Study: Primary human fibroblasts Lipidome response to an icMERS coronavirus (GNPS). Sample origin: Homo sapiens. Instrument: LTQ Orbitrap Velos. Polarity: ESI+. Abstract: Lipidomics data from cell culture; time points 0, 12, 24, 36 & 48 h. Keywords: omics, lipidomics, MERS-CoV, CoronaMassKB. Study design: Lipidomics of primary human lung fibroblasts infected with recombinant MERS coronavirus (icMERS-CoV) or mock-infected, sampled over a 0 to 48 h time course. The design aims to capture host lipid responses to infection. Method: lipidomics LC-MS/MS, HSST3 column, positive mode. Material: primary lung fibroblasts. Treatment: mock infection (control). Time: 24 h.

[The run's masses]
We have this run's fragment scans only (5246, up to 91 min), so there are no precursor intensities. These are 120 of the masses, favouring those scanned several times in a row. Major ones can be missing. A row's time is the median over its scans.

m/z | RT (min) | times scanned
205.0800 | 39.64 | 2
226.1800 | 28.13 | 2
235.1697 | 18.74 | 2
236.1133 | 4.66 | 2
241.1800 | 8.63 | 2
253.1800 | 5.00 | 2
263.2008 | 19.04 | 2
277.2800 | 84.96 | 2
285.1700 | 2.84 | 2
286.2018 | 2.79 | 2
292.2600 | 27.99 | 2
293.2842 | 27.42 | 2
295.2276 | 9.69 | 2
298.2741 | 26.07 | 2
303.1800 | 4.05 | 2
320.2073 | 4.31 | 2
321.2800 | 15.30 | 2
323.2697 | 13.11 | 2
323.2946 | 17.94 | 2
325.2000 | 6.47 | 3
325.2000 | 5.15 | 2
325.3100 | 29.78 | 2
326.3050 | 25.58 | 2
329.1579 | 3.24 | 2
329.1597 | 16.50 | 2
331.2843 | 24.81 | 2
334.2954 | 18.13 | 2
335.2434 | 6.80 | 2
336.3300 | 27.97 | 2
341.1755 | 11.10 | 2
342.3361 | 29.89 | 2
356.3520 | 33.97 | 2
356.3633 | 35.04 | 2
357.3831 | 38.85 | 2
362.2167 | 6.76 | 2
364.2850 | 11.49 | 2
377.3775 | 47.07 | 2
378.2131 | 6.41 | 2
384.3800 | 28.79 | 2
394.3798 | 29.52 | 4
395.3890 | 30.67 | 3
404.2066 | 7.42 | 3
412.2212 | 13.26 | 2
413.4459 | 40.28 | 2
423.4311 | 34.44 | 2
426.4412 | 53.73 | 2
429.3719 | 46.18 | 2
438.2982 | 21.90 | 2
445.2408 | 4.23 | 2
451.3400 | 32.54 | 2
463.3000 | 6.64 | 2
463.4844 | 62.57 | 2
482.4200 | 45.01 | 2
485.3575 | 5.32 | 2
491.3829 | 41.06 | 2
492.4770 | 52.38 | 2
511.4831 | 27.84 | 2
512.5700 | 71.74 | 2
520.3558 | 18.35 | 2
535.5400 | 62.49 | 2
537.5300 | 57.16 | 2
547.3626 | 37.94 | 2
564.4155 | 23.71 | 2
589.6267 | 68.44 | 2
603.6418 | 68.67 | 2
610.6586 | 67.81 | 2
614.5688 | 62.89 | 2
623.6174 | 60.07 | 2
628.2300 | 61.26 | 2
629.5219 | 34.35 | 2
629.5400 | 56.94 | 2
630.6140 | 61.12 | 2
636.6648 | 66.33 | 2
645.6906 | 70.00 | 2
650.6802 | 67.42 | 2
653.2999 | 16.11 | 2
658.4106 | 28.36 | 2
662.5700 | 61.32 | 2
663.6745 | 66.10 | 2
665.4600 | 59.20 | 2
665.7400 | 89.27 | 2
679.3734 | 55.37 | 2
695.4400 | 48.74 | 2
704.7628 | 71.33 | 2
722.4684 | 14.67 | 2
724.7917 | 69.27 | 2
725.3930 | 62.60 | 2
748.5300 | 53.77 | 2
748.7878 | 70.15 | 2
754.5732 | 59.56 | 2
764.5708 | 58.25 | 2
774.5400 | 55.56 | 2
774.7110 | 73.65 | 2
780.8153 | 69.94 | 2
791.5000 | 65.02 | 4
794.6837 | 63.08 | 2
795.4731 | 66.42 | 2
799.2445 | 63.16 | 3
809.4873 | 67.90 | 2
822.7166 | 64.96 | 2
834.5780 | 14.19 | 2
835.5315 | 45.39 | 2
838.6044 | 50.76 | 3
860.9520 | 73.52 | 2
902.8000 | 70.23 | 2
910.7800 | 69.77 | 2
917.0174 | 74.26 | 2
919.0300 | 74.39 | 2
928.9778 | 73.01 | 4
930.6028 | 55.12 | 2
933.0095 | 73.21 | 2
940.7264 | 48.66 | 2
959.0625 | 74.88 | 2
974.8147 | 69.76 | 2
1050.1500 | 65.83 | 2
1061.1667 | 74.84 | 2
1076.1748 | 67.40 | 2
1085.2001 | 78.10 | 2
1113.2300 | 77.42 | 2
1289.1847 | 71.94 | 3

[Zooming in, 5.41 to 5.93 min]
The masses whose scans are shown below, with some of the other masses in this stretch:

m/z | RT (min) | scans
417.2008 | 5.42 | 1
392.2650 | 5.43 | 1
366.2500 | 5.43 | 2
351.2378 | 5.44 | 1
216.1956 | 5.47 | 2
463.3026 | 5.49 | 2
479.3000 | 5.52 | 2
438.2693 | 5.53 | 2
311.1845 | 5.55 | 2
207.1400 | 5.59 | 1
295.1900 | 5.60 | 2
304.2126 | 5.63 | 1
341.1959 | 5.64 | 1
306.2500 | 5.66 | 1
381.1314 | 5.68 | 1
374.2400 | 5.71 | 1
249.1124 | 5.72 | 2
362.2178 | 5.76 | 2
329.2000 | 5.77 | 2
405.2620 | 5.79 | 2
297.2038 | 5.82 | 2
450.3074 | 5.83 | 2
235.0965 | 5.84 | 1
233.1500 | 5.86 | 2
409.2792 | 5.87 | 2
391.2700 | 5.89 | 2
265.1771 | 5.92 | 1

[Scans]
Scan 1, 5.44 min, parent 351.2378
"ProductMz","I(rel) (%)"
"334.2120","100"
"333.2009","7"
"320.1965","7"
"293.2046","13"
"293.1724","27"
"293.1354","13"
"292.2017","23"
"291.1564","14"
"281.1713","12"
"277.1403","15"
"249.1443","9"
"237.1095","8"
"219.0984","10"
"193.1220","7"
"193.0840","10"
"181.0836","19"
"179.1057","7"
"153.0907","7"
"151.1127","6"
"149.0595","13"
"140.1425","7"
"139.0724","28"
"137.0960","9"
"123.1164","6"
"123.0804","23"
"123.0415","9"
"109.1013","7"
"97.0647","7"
Tentative composition C17H35O7+. The call may need more than this one scan.

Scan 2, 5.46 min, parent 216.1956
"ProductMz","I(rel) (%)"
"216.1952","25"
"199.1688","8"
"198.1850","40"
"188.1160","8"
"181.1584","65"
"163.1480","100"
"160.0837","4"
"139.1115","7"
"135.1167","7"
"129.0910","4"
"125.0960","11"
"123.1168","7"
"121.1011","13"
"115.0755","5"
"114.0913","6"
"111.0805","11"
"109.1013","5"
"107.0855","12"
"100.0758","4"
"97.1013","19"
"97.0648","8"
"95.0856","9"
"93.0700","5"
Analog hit: 3-hydroxylauric acid | CCCCCCCCCC(O)CC(=O)O | [M+H]+ | delta -0.9840 | +HN -O. So [M+H]+ of C12H25NO2. Reads as O replaced by NH (such as acid to amide). The formula is firmer than the structure.
Peak formulas, by exact mass:
- m/z 93.0700 C7H9+
- m/z 95.0856 C7H11+
- m/z 97.0648 C6H9O+
- m/z 97.1013 C7H13+
- m/z 100.0758 C5H10NO+
- m/z 107.0855 C8H11+
- m/z 109.1013 C8H13+
- m/z 111.0805 C7H11O+
- m/z 114.0913 C6H12NO+
- m/z 115.0755 C6H11O2+
- m/z 121.1011 C9H13+
- m/z 123.1168 C9H15+
- m/z 129.0910 C7H13O2+
- m/z 135.1167 C10H15+
- m/z 139.1115 C9H15O+
- m/z 163.1480 C12H19+
- m/z 181.1584 C12H21O+
- m/z 198.1850 C12H24NO+
- m/z 199.1688 C12H23O2+
- m/z 216.1952 C12H26NO2+ (precursor)

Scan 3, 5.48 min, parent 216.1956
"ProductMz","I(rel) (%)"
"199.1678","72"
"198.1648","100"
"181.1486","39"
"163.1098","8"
Tentative composition C12H26NO2+. Much of the strong signal is not assigned to this ion.

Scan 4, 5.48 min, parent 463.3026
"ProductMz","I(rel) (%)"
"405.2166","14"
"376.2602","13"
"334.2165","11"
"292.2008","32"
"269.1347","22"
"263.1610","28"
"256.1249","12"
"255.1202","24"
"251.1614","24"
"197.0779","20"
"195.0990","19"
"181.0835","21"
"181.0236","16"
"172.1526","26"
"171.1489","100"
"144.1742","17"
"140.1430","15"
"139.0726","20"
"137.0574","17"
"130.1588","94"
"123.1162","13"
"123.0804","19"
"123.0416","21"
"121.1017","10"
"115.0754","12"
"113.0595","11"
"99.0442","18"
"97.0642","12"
Low-mass fragments fit 144.1742 C9H22N+, 140.1430 C9H18N+, 130.1588 C8H20N+, 121.1017 C9H13+.

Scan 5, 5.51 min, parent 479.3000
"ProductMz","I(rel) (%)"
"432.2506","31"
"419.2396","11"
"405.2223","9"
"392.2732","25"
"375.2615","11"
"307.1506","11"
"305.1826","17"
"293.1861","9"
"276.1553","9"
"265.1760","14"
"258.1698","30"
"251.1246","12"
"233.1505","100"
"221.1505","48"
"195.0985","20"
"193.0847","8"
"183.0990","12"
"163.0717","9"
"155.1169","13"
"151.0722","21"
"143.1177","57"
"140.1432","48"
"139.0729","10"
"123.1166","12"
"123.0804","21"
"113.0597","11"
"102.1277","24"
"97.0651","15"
Low-mass fragments fit 140.1432 C9H18N+, 123.1166 C9H15+, 102.1277 C6H16N+.

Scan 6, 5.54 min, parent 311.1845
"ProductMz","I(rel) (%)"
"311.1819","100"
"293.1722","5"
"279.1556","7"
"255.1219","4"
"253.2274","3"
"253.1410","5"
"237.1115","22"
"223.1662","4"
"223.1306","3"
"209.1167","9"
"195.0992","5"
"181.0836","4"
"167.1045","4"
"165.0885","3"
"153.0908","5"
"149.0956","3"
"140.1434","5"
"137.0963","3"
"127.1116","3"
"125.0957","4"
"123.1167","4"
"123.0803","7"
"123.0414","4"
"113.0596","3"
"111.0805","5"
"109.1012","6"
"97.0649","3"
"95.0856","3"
Neutral losses: C4H8 to 255.1219. Low-mass fragments fit 140.1434 C9H18N+, 123.1167 C9H15+, 109.1012 C8H13+, 95.0856 C7H11+.

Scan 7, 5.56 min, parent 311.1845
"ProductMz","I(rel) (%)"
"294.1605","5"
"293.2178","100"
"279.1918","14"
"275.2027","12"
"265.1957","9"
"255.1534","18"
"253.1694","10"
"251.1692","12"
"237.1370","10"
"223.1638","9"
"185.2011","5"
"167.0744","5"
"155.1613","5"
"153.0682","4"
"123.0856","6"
Tentative composition C17H27O5+. The call may need more than this one scan. Much of the strong signal is not assigned to this ion.

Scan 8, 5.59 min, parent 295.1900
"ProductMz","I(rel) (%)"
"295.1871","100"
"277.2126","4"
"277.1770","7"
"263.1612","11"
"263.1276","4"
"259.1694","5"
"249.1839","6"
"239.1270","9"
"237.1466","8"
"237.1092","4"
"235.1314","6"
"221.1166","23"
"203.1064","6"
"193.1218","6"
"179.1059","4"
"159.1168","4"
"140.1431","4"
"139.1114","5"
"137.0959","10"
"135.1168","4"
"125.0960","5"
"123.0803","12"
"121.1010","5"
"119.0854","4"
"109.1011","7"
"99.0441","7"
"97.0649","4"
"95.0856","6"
Neutral losses: 2 H2O to 259.1694, CH2O2 to 249.1839, C4H8 to 239.1270. Low-mass fragments fit 159.1168 C12H15+, 140.1431 C9H18N+, 135.1168 C10H15+, 121.1010 C9H13+, 119.0854 C9H11+, 109.1011 C8H13+, 95.0856 C7H11+.

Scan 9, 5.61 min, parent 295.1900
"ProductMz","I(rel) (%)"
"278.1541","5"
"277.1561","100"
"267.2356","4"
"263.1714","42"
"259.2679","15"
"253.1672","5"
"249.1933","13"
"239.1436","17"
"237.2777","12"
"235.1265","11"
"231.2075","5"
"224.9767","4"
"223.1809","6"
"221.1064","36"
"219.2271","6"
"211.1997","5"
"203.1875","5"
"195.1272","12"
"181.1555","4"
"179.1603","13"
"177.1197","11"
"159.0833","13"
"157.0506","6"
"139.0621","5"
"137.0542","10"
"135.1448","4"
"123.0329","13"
Composition C17H27O4+; not identified further. This scan alone may not settle the call. Much of the strong signal is not assigned to this ion.

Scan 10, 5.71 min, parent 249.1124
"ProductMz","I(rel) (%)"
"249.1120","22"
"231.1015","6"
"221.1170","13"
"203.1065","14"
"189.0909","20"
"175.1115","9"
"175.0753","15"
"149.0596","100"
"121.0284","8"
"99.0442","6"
Composition C14H17O4+; not identified further.
Peak formulas, by exact mass:
- m/z 99.0442 C5H7O2+
- m/z 121.0284 C7H5O2+
- m/z 149.0596 C9H9O2+
- m/z 175.0753 C11H11O2+
- m/z 175.1115 C12H15O+
- m/z 189.0909 C12H13O2+
- m/z 203.1065 C13H15O2+
- m/z 221.1170 C13H17O3+
- m/z 231.1015 C14H15O3+
- m/z 249.1120 C14H17O4+ (precursor)

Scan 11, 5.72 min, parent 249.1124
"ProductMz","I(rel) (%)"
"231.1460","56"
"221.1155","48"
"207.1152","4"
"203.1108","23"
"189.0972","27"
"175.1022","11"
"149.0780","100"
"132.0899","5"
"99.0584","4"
Composition C14H17O4+; not identified further. This scan alone may not settle the call. Much of the strong signal is not assigned to this ion.

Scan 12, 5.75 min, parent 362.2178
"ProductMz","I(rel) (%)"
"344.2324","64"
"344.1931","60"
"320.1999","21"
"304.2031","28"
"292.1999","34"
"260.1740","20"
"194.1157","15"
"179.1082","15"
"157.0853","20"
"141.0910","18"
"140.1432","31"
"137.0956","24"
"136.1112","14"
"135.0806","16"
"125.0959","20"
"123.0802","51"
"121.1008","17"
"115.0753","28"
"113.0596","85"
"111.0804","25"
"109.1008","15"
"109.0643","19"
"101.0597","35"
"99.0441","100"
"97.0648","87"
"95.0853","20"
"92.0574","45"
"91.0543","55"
Tentative composition C17H32NO7+.
Peak formulas, by exact mass:
- m/z 91.0543 C7H7+
- m/z 95.0853 C7H11+
- m/z 97.0648 C6H9O+
- m/z 99.0441 C5H7O2+
- m/z 101.0597 C5H9O2+
- m/z 109.0643 C7H9O+
- m/z 109.1008 C8H13+
- m/z 111.0804 C7H11O+
- m/z 113.0596 C6H9O2+
- m/z 115.0753 C6H11O2+
- m/z 121.1008 C9H13+
- m/z 123.0802 C8H11O+
- m/z 125.0959 C8H13O+
- m/z 135.0806 C9H11O+
- m/z 137.0956 C9H13O+
- m/z 141.0910 C8H13O2+
- m/z 157.0853 C8H13O3+

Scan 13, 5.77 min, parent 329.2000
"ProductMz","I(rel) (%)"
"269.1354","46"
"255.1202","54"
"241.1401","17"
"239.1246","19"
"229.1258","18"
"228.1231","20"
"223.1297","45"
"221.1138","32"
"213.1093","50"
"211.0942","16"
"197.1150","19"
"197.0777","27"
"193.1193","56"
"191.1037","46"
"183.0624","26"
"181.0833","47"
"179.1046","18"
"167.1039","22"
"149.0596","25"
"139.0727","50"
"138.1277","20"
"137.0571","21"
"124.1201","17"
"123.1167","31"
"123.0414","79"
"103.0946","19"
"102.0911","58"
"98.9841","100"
Low-mass fragments fit 138.1277 C9H16N+, 123.1167 C9H15+.

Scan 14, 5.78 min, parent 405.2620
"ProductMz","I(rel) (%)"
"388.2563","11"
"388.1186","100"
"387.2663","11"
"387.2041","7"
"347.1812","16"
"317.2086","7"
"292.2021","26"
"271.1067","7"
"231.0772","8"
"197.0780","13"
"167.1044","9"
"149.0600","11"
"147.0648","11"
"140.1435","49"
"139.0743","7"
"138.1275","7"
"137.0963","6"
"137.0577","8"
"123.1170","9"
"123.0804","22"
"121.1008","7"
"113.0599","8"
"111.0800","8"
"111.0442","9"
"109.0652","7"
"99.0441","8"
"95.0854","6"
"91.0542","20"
Low-mass fragments fit 140.1435 C9H18N+, 138.1275 C9H16N+, 123.1170 C9H15+, 95.0854 C7H11+, 91.0542 C7H7+. Commonly read as 91.0542 (benzyl or tropylium), though other structures fit.

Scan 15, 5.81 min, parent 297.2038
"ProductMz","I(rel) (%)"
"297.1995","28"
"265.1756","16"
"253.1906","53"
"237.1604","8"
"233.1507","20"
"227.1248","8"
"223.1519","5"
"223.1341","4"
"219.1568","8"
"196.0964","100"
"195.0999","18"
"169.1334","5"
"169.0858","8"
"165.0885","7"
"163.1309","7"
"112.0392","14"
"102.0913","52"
Tentative composition C17H29O4+. The call may need more than this one scan. Much of the strong signal is not assigned to this ion.

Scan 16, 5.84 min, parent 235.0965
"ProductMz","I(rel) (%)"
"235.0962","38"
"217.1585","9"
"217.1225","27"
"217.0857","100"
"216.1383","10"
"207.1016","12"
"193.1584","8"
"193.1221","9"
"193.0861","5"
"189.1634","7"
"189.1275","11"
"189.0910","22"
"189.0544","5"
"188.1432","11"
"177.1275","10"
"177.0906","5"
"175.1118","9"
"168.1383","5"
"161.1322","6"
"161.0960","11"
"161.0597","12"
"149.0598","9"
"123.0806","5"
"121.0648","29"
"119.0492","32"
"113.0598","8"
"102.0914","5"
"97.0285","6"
Ion C13H15O4+, likely [M+H]+ of C13H14O4; structure open.
Peak formulas, by exact mass:
- m/z 97.0285 C5H5O2+
- m/z 113.0598 C6H9O2+
- m/z 119.0492 C8H7O+
- m/z 121.0648 C8H9O+
- m/z 123.0806 C8H11O+
- m/z 149.0598 C9H9O2+
- m/z 161.0597 C10H9O2+
- m/z 161.0960 C11H13O+
- m/z 177.0906 C11H13O2+
- m/z 189.0544 C11H9O3+
- m/z 189.0910 C12H13O2+
- m/z 193.0861 C11H13O3+
- m/z 207.1016 C12H15O3+
- m/z 217.0857 C13H13O3+
- m/z 235.0962 C13H15O4+ (precursor)

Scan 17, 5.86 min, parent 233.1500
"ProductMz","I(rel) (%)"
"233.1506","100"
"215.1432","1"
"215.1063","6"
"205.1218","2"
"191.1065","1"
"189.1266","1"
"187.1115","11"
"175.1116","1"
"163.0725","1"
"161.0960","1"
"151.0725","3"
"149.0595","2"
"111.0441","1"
Tentative composition C13H22NaO2+. This ion alone may not settle the call.

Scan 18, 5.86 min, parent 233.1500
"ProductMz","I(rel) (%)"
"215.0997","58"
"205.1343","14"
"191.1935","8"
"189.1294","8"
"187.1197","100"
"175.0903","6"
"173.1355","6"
Tentative composition C13H22NaO2+. This ion alone may not settle the call. Much of the strong signal is not assigned to this ion.

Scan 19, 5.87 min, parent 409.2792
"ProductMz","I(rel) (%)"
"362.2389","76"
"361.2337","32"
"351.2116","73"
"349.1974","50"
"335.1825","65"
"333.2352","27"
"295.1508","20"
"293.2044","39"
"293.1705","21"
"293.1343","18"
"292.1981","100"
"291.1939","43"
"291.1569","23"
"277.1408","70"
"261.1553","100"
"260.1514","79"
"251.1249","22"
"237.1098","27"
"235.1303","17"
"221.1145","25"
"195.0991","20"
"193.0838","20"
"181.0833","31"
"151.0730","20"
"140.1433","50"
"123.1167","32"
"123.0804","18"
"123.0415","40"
Tentative composition C21H37N4O4+. This ion alone may not settle the call.
Peak formulas, by exact mass:
- m/z 123.0804 C8H11O+
- m/z 123.1167 C9H15+
- m/z 140.1433 C9H18N+
- m/z 261.1553 C10H21N4O4+

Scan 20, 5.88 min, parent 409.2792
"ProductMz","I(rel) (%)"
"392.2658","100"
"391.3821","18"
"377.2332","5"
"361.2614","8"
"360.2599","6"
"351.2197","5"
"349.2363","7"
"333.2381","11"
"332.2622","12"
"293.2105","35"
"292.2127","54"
Composition C21H37N4O4+; not identified further. This ion alone may not settle the call. Much of the strong signal is not assigned to this ion.

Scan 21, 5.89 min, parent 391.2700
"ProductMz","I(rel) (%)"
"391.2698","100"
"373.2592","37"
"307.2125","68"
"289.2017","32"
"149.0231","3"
Ion C21H35N4O3+, likely [M+H]+ of C21H34N4O3; structure open.
Structure candidates for C21H34N4O3 [M+H]+, most likely first:
- 0.13 CCCCC(=O)Nc1cc(NC(=O)CCCC)c(NC(=O)CCCC)cc1N (in silico)
- 0.05 CC(C)(C)C(=O)Nc1cc(NC(=O)C(C)(C)C)c(NC(=O)C(C)(C)C)cc1N (in silico)
- 0.82 none of these
Peak formulas, by exact mass:
- m/z 149.0231 C8H5O3+
- m/z 289.2017 C16H25N4O+
- m/z 307.2125 C16H27N4O2+
- m/z 373.2592 C21H33N4O2+
- m/z 391.2698 C21H35N4O3+ (precursor)

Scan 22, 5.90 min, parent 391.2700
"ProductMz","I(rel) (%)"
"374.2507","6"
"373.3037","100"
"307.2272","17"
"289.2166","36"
Composition C21H35N4O3+; not identified further. This scan alone may not settle the call. Much of the strong signal is not assigned to this ion.

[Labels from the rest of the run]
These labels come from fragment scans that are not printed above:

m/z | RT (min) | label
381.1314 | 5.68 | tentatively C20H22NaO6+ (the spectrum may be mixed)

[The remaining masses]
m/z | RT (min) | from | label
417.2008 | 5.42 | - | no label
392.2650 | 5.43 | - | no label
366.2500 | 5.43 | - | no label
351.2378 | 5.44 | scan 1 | tentatively C17H35O7+
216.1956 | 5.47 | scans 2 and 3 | probably C12H25NO2 [M+H]+
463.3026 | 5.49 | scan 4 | no label
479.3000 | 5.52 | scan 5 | no label
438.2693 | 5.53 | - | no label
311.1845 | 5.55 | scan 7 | tentatively C17H27O5+ (the spectrum may be mixed)
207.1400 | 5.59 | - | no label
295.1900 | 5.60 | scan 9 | probably C17H27O4+ (the spectrum may be mixed)
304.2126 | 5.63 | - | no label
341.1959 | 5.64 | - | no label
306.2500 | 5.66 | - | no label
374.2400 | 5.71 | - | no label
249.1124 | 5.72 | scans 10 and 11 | C14H17O4+
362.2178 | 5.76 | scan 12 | tentatively C17H32NO7+
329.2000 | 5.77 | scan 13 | no label
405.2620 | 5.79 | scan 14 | no label
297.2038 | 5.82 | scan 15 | tentatively C17H29O4+ (the spectrum may be mixed)
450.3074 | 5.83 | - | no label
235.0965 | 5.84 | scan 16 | probably C13H14O4 [M+H]+
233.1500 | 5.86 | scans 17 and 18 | tentatively C13H22NaO2+
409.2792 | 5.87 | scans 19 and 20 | tentatively C21H37N4O4+
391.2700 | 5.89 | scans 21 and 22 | probably C21H34N4O3 [M+H]+
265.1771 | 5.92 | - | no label